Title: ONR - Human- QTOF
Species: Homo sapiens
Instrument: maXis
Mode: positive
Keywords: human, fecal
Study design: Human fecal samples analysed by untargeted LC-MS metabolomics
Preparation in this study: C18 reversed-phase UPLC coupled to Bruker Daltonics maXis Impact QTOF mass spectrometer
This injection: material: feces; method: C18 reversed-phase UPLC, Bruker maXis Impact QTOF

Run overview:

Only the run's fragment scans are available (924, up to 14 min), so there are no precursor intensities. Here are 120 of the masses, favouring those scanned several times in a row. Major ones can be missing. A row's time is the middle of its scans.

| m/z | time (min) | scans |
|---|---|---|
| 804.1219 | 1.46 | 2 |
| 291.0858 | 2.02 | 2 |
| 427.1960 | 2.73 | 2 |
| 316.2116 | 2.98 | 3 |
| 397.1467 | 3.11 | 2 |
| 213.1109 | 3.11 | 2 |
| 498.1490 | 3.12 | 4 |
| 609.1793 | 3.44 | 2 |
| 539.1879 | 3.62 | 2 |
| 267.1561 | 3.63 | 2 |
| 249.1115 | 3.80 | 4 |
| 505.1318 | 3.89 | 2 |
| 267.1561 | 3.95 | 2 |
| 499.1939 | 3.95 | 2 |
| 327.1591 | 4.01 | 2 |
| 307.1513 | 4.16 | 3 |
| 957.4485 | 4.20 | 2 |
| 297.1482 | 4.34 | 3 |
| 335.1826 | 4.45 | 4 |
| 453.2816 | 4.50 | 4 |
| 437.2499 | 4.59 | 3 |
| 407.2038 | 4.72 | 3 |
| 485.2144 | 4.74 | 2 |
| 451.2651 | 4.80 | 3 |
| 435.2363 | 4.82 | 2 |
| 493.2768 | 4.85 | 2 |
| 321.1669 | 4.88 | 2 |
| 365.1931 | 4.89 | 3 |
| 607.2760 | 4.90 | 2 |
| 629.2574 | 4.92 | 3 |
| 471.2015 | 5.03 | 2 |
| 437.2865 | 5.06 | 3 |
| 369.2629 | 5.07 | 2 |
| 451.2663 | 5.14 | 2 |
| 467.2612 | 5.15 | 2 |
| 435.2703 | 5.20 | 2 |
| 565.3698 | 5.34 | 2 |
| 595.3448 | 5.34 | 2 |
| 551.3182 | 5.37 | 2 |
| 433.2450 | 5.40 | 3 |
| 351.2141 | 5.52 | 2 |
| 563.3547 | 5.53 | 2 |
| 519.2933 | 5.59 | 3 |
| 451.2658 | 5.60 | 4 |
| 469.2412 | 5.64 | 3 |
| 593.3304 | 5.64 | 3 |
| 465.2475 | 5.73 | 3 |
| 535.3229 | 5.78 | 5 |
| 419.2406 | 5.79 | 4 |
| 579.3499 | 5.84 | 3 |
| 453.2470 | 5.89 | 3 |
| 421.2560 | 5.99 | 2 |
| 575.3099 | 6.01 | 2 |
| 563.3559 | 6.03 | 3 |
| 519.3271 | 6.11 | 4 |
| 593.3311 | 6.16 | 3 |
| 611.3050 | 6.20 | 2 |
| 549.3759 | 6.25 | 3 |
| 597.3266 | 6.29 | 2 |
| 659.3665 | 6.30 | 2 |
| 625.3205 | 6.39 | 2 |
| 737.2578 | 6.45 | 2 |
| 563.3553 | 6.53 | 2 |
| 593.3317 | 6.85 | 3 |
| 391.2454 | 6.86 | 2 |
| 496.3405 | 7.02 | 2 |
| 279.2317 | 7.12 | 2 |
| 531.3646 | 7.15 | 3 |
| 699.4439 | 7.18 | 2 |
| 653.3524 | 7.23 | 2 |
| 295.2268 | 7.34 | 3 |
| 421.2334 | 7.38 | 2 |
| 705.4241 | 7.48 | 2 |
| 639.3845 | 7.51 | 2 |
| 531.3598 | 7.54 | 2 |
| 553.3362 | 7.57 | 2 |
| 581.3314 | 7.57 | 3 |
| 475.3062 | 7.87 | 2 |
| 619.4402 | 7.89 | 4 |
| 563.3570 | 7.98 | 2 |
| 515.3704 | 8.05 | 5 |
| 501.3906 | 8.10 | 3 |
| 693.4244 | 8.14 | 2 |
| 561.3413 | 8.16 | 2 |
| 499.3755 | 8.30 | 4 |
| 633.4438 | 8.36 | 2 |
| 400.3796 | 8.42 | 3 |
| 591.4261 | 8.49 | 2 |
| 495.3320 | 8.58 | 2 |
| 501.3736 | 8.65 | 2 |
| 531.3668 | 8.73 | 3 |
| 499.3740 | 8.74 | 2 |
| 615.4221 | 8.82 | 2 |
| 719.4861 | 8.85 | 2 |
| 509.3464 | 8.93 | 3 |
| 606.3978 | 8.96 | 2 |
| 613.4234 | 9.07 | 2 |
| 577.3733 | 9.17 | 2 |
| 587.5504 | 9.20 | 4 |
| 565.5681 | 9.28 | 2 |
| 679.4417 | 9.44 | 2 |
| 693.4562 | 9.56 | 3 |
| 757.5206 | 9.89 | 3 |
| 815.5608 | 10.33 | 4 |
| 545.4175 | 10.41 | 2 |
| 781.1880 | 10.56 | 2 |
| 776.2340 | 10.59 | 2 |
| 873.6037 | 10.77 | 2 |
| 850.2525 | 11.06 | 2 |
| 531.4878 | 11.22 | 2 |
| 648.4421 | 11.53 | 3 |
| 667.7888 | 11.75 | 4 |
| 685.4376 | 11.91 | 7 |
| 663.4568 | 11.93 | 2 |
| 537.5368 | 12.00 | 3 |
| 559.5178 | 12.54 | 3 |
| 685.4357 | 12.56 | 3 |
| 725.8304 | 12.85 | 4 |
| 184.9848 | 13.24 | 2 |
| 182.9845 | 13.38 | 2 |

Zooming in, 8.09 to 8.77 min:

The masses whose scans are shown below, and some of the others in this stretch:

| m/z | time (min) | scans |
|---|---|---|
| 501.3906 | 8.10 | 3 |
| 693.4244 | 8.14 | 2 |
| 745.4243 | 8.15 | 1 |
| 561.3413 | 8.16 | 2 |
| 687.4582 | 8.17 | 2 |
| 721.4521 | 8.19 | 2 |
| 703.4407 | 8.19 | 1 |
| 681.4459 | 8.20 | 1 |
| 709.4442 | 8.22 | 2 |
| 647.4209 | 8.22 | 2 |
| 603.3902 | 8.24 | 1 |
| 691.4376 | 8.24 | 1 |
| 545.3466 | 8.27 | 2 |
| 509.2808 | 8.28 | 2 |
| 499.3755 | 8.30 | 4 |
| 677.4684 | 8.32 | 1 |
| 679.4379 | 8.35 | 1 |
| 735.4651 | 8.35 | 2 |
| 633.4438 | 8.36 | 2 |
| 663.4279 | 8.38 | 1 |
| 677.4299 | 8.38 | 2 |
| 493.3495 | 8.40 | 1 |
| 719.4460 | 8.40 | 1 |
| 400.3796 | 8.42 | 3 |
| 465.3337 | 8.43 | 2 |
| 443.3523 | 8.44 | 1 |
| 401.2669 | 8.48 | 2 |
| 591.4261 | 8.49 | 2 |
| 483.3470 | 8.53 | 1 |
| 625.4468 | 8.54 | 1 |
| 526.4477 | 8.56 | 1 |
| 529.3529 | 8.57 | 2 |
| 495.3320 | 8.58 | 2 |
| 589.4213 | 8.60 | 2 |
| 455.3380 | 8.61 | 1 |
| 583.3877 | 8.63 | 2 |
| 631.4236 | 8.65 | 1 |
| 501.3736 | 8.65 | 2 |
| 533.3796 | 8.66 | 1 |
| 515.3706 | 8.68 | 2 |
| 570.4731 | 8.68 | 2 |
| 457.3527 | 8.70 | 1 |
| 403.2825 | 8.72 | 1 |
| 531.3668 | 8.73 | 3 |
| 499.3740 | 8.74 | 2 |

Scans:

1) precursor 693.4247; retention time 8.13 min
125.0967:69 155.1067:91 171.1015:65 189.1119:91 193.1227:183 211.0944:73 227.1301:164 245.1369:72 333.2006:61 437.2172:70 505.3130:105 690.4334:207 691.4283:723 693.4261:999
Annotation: Unassigned.

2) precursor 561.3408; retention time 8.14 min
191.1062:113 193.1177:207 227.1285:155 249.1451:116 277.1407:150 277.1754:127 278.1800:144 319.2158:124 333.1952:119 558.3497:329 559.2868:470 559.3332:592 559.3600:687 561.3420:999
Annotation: No confident match or formula.

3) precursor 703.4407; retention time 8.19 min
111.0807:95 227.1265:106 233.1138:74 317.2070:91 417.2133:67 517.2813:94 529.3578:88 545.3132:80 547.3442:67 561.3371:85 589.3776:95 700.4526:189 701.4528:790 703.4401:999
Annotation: Unknown.

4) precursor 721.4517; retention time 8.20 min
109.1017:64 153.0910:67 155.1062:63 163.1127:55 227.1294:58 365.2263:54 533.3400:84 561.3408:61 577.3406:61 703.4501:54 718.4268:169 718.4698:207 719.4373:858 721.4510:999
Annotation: Fragments with one fitting formula: 163.1127 C11H15O+, 109.1017 C8H13+.

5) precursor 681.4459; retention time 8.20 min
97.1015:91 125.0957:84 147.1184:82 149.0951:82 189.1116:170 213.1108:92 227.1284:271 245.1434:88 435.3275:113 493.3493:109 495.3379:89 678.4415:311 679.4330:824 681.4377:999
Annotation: Fragments with one fitting formula: 97.1015 C7H13+.

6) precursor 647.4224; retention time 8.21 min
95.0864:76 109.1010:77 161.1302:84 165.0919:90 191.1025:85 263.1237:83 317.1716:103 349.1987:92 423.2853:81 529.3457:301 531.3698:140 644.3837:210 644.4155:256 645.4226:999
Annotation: Fragments with one fitting formula: 109.1010 C8H13+, 95.0864 C7H11+.

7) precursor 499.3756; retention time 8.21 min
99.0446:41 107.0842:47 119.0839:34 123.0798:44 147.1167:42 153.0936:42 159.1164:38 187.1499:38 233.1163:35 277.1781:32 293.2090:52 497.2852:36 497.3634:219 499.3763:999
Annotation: Ion formula probably C30H52NaO4+. (p = 0.68). Likely class: Steroids and steroid derivatives.
Chance of each structure for C30H52O4 [M+Na]+:
  Panaxatriol, CC1(C)CCCC(C)(C2CCC3(C)C2C(O)CC2C4(C)CCC(O)C(C)(C)C4C(O)CC23C)O1 0.26
  not listed 0.74
Annotated peaks:
  499.3763 = C30H52NaO4+ precursor
  159.1164 = C12H15+
  147.1167 = C11H15+
  123.0798 = C8H11O+
  99.0446 = C5H7O2+

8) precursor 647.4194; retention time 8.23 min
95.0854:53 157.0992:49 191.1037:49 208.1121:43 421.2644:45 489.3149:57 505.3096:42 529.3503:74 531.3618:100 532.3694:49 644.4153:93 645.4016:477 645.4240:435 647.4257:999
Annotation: Fragments with one fitting formula: 95.0854 C7H11+.

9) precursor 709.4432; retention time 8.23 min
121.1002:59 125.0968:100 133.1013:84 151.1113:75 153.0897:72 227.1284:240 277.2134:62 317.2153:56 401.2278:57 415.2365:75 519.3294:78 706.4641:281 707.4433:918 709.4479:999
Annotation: Fragments with one fitting formula: 133.1013 C10H13+, 125.0968 C8H13O+.

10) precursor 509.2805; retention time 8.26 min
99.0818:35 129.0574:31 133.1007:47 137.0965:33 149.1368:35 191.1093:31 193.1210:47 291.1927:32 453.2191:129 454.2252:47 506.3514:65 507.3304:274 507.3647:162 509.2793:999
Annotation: Ion formula probably C29H43NaO4P+. This ion alone may not settle the call.

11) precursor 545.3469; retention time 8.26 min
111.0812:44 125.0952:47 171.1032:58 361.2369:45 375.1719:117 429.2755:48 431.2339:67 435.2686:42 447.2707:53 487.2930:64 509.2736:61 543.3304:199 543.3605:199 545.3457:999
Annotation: Ion formula probably C30H50NaO7+. This scan alone may not settle the call.

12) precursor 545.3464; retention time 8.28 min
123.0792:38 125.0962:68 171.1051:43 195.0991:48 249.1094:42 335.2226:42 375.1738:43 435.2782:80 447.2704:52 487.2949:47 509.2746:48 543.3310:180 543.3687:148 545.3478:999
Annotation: Ion formula probably C32H49O7+. This scan alone may not settle the call.

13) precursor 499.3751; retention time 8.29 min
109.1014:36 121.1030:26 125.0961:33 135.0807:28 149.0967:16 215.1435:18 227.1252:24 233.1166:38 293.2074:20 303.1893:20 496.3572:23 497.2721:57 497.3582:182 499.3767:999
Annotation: Ion formula probably C30H52NaO4+. This scan alone may not settle the call.

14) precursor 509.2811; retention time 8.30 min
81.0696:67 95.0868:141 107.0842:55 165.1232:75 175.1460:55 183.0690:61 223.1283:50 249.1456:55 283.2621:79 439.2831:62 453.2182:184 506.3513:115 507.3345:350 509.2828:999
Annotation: Ion formula probably C29H43NaO4P+. This ion alone may not settle the call.

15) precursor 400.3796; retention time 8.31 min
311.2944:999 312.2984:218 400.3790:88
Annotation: [M]+ of C24H50NO3; a weak lead is 2-hydroxyethyl-dimethyl-(2-octadecanoyloxyethyl)azanium, CCCCCCCCCCCCCCCCCC(=O)OCC[N+](C)(C)CCO or something close to it. (p = 0.59).
Annotated peaks:
  400.3790 = C24H50NO3+ precursor
  311.2944 = C20H39O2+ (loss of C4H11NO)

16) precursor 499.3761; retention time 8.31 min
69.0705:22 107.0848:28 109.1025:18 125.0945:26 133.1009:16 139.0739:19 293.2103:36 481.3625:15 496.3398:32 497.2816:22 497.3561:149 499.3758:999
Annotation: Ion formula probably C30H52NaO4+.

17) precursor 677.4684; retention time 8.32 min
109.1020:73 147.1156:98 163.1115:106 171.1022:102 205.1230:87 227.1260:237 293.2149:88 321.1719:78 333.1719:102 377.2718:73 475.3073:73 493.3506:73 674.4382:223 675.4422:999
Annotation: Fragments with one fitting formula: 109.1020 C8H13+.

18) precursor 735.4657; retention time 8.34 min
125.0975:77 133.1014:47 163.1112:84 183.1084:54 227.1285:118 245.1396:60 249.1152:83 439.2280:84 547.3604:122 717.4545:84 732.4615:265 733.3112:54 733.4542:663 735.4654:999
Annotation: Losses from the precursor: H2O to 717.4545. Fragments with one fitting formula: 133.1014 C10H13+.

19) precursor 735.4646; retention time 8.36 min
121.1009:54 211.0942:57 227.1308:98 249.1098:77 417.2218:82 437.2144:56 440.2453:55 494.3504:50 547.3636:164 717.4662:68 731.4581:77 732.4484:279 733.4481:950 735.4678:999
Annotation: Fragments with one fitting formula: 121.1009 C9H13+.

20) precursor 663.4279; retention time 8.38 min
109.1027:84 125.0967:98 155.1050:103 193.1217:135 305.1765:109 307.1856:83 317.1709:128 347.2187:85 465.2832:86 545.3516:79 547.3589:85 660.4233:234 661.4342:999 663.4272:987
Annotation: Not annotated.

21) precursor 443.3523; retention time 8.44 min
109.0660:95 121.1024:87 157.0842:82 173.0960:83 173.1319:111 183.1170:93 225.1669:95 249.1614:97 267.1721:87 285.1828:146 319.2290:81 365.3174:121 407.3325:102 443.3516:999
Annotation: The ion is C29H47O3+. (p = 0.97).
Annotated peaks:
  443.3516 = C29H47O3+ precursor
  407.3325 = C29H43O+ (loss of 2 H2O)
  319.2290 = C20H31O3+
  285.1828 = C19H25O2+
  183.1170 = C14H15+
  173.1319 = C13H17+
  173.0960 = C12H13O+
  121.1024 = C9H13+
  109.0660 = C7H9O+

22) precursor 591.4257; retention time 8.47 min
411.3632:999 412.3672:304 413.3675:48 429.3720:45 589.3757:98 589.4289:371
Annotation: Ion C35H59O7+, likely [M+H]+ of C35H58O7; structure open. (p = 0.94).
Chance of each structure for C35H58O7 [M+H]+:
  CCC(CCC(C)C1CCC2C3C(=O)C=C4CC(OC5OC(CO)C(O)C(O)C5O)CCC4(C)C3CCC12C)C(C)C 0.47
  not listed 0.53
Annotated peaks:
  429.3720 = C29H49O2+
  411.3632 = C29H47O+

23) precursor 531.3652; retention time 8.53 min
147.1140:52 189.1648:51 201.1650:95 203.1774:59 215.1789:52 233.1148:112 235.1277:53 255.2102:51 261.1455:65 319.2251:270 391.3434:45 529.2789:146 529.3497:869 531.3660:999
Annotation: Ion formula probably C30H52NaO6+. This scan alone may not settle the call.

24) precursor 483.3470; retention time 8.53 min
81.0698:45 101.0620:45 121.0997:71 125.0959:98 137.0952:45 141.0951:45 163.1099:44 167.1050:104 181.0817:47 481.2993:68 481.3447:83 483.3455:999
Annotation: Ion formula probably C31H47O4+. This scan alone may not settle the call.

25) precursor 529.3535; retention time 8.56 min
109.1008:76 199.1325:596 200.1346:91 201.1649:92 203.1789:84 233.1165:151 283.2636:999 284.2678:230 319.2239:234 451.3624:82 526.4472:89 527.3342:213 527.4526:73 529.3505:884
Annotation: Ion formula probably C30H50NaO6+. This scan alone may not settle the call. (p = 0.66).
Annotated peaks:
  529.3505 = C30H50NaO6+ precursor
  319.2239 = C18H32NaO3+
  283.2636 = C18H35O2+
  203.1789 = C15H23+
  201.1649 = C15H21+
  199.1325 = C11H19O3+
  109.1008 = C8H13+

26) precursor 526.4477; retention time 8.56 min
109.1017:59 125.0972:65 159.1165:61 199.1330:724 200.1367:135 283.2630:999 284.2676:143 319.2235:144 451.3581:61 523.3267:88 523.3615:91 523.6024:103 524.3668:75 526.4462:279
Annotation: Fragments with one fitting formula: 159.1165 C12H15+, 125.0972 C8H13O+, 109.1017 C8H13+.

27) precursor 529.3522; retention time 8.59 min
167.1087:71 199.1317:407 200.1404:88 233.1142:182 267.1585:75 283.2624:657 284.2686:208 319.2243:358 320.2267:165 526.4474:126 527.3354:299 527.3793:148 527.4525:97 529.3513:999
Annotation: Ion formula probably C30H50NaO6+. This scan alone may not settle the call. (p = 0.72).
Annotated peaks:
  529.3513 = C30H50NaO6+ precursor
  319.2243 = C18H32NaO3+
  283.2624 = C18H35O2+
  233.1142 = C12H18NaO3+

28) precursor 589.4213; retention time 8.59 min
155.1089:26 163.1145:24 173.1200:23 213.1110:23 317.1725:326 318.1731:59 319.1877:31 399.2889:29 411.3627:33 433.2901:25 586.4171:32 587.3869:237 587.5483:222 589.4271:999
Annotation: Unknown.

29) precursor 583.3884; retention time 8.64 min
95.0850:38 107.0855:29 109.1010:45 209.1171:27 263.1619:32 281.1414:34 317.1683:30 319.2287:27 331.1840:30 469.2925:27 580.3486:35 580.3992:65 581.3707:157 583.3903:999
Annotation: Fragments with one fitting formula: 109.1010 C8H13+, 107.0855 C8H11+.

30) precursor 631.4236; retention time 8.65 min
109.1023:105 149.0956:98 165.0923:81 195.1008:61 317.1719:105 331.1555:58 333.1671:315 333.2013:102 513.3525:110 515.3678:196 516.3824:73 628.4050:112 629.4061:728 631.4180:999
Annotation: Fragments with one fitting formula: 165.0923 C10H13O2+, 109.1023 C8H13+.

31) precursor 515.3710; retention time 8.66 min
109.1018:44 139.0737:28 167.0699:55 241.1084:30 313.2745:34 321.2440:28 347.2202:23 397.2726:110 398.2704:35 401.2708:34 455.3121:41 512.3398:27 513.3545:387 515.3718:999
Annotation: Fragments with one fitting formula: 109.1018 C8H13+. Ranked ion formulas (unconfirmed): C27H51N2O7+, score 0.10.

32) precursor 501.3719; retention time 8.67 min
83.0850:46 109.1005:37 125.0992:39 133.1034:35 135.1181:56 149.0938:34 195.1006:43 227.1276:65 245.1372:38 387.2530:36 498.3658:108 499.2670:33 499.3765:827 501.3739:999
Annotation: Fragments with one fitting formula: 135.1181 C10H15+, 83.0850 C6H11+.

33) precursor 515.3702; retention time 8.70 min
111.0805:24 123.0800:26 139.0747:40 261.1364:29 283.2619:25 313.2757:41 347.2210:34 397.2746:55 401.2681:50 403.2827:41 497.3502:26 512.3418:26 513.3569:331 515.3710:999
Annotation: Ranked ion formulas (unconfirmed): C27H51N2O7+, score 0.15.

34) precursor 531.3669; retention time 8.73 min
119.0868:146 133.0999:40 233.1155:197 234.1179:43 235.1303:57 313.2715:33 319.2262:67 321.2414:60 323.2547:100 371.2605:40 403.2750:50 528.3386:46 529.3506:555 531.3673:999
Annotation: Ion C30H52NaO6+, likely [M+Na]+ of C30H52O6; structure open. (p = 0.92).
Annotated peaks:
  531.3673 = C30H52NaO6+ precursor
  323.2547 = C18H36NaO3+
  313.2715 = C19H37O3+
  235.1303 = C12H20NaO3+
  119.0868 = C9H11+

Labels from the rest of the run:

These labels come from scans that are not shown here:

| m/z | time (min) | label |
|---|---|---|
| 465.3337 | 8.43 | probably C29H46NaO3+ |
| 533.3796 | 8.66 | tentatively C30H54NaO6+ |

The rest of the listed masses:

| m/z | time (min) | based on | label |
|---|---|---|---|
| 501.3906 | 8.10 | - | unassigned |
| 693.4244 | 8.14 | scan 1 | unassigned |
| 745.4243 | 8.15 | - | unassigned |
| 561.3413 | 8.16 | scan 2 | unassigned |
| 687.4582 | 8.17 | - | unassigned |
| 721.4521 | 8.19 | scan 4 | unassigned |
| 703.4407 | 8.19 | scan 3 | unassigned |
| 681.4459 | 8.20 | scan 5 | unassigned |
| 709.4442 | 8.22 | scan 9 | unassigned |
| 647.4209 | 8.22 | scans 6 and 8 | unassigned |
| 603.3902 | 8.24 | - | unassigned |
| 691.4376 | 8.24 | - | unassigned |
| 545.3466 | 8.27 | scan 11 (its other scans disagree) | tentatively C30H50NaO7+ |
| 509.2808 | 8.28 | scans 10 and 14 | tentatively C29H43NaO4P+ |
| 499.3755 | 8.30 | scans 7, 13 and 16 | tentatively C30H52NaO4+ |
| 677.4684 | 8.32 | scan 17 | unassigned |
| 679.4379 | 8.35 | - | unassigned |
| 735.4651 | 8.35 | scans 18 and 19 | unassigned |
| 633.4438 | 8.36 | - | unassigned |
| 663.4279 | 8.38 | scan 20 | unassigned |
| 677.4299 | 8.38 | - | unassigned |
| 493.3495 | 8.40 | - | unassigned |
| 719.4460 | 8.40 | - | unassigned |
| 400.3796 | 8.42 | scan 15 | tentatively 2-hydroxyethyl-dimethyl-(2-octadecanoyloxyethyl)azanium or an isomer, C24H50NO3 [M]+, usually a lab contaminant |
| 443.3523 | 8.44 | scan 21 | C29H47O3+ |
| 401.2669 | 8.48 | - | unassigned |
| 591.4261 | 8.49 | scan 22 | probably C35H58O7 [M+H]+ |
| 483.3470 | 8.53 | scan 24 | tentatively C31H47O4+ |
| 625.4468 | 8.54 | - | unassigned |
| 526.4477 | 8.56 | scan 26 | unassigned |
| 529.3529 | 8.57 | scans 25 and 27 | tentatively C30H50NaO6+ |
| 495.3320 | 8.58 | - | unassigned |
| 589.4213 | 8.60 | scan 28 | unassigned |
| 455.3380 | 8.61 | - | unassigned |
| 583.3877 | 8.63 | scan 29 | unassigned |
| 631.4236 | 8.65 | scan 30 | unassigned |
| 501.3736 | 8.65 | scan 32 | unassigned |
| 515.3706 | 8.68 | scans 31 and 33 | unassigned |
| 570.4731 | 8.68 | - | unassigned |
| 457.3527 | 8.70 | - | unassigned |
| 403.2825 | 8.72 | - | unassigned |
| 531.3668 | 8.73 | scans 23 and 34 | probably C30H52O6 [M+Na]+ |
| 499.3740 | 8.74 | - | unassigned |